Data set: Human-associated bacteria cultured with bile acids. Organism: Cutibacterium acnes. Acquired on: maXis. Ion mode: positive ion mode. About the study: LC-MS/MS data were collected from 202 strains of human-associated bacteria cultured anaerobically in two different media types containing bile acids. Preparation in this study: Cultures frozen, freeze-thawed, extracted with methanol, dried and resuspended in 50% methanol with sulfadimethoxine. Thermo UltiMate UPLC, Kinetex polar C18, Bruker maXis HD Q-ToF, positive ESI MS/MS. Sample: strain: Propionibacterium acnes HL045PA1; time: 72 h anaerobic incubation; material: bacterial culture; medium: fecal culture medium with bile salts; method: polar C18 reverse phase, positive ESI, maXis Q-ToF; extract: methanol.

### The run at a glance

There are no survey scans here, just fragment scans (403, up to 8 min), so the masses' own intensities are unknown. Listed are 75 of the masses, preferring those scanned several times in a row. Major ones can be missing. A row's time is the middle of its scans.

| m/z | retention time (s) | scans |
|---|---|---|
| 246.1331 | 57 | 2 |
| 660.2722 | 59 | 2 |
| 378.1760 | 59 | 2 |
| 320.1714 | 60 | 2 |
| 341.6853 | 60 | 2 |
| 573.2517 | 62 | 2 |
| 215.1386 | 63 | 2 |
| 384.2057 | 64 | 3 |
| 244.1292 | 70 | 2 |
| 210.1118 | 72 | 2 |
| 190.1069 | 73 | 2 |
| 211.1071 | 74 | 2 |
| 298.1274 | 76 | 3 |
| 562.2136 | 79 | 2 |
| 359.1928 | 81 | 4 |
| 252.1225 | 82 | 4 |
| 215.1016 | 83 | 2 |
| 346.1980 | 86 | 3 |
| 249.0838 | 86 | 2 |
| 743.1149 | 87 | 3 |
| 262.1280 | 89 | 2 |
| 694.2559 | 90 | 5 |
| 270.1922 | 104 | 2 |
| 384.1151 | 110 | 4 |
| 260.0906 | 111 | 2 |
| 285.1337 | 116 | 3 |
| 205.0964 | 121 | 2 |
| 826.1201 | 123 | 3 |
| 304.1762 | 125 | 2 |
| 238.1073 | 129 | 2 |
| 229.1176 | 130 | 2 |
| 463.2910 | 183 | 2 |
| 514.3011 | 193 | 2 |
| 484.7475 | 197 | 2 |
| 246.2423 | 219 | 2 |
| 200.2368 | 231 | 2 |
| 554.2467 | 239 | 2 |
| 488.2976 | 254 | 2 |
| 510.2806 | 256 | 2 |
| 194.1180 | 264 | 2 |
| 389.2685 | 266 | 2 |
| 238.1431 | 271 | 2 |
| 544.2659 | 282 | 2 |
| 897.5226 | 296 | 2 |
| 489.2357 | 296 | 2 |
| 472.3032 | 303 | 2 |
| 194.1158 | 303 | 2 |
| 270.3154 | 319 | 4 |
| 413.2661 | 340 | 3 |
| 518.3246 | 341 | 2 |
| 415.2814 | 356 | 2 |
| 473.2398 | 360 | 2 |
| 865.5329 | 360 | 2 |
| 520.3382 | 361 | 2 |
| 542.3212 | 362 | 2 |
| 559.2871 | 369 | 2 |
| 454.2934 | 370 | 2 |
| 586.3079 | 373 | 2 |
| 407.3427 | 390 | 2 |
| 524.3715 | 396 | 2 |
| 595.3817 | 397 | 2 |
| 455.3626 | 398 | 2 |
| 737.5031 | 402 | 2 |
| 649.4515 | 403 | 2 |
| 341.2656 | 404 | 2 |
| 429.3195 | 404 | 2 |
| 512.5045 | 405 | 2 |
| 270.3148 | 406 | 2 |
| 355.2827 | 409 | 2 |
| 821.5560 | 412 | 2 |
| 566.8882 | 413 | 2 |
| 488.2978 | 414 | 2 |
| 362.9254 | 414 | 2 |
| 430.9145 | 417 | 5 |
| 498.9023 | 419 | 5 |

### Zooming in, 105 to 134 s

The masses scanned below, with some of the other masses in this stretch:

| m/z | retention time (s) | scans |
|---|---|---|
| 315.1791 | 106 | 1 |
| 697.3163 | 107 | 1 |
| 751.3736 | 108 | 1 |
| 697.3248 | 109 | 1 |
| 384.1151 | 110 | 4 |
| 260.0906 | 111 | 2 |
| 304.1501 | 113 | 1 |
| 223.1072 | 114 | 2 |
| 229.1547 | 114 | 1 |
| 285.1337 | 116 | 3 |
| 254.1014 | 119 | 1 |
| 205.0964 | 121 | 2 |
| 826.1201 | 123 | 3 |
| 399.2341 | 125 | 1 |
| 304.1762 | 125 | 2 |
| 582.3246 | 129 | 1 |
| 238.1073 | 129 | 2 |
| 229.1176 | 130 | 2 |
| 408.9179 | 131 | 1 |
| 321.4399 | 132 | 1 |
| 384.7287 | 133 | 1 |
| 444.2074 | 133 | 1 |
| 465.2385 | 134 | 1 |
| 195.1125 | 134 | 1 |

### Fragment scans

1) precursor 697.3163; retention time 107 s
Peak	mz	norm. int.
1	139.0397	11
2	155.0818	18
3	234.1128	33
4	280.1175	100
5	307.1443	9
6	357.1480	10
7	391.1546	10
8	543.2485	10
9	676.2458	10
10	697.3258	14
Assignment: Unknown.

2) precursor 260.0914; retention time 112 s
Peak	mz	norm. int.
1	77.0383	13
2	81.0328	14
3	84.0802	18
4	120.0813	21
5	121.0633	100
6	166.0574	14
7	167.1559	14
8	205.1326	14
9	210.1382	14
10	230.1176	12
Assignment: Ion formula probably C14H14NO4+. This scan alone may not settle the call.

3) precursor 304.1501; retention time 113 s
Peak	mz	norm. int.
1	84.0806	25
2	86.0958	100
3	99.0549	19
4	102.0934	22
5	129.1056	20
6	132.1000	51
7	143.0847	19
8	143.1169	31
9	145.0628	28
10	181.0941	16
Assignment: Composition C12H22N3O6+; not identified further. This scan alone may not settle the call.
Chance of each structure for C12H21N3O6 [M+H]+:
Asp-Gly-Leu, CC(C)CC(NC(=O)CNC(=O)C(N)CC(=O)O)C(=O)O (13%)
Asp-Gly-Ile, CCC(C)C(NC(=O)CNC(=O)C(N)CC(=O)O)C(=O)O (8%)
Gly-Asp-Leu, CC(C)CC(NC(=O)C(CC(=O)O)NC(=O)CN)C(=O)O (8%)
Leu-Gly-Asp, CC(C)CC(N)C(=O)NCC(=O)NC(CC(=O)O)C(=O)O (4%)
other (67%)

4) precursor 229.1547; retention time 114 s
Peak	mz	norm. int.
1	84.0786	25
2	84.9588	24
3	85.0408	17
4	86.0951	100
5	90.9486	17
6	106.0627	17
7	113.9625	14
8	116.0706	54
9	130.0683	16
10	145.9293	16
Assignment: Composition C11H21N2O3+; not identified further.

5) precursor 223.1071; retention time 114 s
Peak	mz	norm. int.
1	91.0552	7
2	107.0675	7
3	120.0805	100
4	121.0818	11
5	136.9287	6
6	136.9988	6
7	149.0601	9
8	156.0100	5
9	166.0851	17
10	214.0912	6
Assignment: Peaks explained: 166.0851 C9H12NO2+, 149.0601 C9H9O2+, 120.0805 C8H10N+. Tentatively Glycyl-phenylalanine, NCC(=O)NC(Cc1ccccc1)C(=O)O or a related isomer (C11H14N2O3, [M+H]+).

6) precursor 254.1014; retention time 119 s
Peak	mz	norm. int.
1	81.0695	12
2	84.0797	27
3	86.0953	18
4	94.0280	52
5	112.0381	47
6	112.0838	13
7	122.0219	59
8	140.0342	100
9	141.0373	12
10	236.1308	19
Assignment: Ion C12H16NO5+, likely [M+H]+ of C12H15NO5; structure open. This scan alone may not settle the call.

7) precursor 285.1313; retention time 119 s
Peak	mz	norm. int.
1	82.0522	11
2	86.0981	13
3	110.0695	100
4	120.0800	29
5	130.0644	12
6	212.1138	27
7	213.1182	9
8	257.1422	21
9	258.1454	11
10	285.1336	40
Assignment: Precursor loses C8H13NO5 to 82.0522. Small ions: 130.0644 C9H8N+, 120.0800 C8H10N+.

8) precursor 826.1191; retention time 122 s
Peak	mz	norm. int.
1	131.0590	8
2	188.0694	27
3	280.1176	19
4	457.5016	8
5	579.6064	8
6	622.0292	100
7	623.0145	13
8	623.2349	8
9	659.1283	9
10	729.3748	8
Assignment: Small ions: 131.0590 C8H7N2+.

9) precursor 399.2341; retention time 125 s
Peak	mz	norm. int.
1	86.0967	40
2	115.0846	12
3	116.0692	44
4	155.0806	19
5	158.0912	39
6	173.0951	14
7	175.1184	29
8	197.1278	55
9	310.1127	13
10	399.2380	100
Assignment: Small ions: 158.0912 C6H12N3O2+, 116.0692 C5H10NO2+, 86.0967 C5H12N+.

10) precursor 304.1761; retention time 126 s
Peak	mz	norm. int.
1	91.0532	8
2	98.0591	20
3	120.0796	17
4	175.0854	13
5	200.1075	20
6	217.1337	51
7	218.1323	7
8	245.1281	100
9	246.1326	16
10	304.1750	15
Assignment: Peaks explained: 245.1281 C14H17N2O2+, 217.1337 C13H17N2O+, 98.0591 C5H8NO+. [M+H]+ of C15H21N5O2; probably N=C(N)NCCCC1NC(=O)C(Cc2ccccc2)NC1=O or a near isomer.

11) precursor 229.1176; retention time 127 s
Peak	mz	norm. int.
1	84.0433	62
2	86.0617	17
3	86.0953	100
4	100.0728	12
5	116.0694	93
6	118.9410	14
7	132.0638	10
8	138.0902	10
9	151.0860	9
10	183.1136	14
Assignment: Fragment formulas: 116.0694 C5H10NO2+, 86.0953 C5H12N+. Ion C10H17N2O4+, likely [M+H]+ of C10H16N2O4; structure open. Likely class: Carboxylic acids and derivatives.

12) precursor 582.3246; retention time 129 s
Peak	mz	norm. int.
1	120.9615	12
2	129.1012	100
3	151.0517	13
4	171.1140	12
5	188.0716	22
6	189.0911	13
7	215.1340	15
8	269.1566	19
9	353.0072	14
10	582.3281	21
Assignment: Ion C26H44N7O8+, likely [M+H]+ of C26H43N7O8; structure open. This scan alone may not settle the call.

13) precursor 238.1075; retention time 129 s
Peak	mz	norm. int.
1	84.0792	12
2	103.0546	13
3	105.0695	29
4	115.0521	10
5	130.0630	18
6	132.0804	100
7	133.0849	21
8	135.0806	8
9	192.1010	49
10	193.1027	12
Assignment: Precursor loses CH2O2 to 192.1010. Peaks explained: 192.1010 C11H14NO2+, 132.0804 C9H10N+. Tentatively 2-[(2-methoxyacetyl)amino]-3-phenylpropanoic acid, COCC(=O)NC(Cc1ccccc1)C(=O)O or a related isomer (C12H15NO4, [M+H]+). Likely class: Carboxylic acids and derivatives.
Chance of each structure for C12H15NO4 [M+H]+:
2-[(2-methoxyacetyl)amino]-3-phenylpropanoic acid, COCC(=O)NC(Cc1ccccc1)C(=O)O (34%)
N-lactoyl-phenylalanine, CC(O)C(=O)NC(Cc1ccccc1)C(=O)O (5%)
other (61%)

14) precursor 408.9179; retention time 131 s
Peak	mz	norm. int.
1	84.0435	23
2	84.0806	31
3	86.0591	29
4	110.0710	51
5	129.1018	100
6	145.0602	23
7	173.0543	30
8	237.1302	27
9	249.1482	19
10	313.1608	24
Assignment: Small ions: 173.0543 C6H9N2O4+, 145.0602 C5H9N2O3+, 86.0591 C4H8NO+, 84.0806 C5H10N+, 84.0435 C4H6NO+.

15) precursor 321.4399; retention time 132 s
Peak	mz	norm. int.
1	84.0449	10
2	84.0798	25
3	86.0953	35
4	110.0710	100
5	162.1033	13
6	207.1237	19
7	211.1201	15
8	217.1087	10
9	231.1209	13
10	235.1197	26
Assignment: Small ions: 86.0953 C5H12N+, 84.0798 C5H10N+, 84.0449 C4H6NO+.

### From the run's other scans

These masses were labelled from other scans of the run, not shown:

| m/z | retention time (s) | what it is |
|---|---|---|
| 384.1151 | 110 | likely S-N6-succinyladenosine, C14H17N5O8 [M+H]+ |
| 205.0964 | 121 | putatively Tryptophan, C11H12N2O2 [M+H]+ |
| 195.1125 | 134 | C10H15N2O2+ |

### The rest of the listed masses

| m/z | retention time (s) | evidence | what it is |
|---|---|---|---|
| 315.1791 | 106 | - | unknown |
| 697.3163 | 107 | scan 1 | unknown |
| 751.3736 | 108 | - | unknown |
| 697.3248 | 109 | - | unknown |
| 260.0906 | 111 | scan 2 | tentatively C14H14NO4+ |
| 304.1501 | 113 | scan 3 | probably C12H22N3O6+ |
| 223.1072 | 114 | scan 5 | tentatively Glycyl-phenylalanine or an isomer, C11H14N2O3 [M+H]+ |
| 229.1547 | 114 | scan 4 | probably C11H21N2O3+ |
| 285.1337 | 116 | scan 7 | unknown |
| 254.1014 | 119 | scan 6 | probably C12H15NO5 [M+H]+ |
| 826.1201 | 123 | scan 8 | unknown |
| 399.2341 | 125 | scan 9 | unknown |
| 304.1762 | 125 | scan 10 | likely N=C(N)NCCCC1NC(=O)C(Cc2ccccc2)NC1=O or an isomer, C15H21N5O2 [M+H]+ |
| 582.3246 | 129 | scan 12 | probably C26H43N7O8 [M+H]+ |
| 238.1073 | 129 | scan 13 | tentatively 2-[(2-methoxyacetyl)amino]-3-phenylpropanoic acid or an isomer, C12H15NO4 [M+H]+ |
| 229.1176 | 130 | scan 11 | probably C10H16N2O4 [M+H]+ |
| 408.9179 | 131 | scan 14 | unknown |
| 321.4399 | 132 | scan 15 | unknown |
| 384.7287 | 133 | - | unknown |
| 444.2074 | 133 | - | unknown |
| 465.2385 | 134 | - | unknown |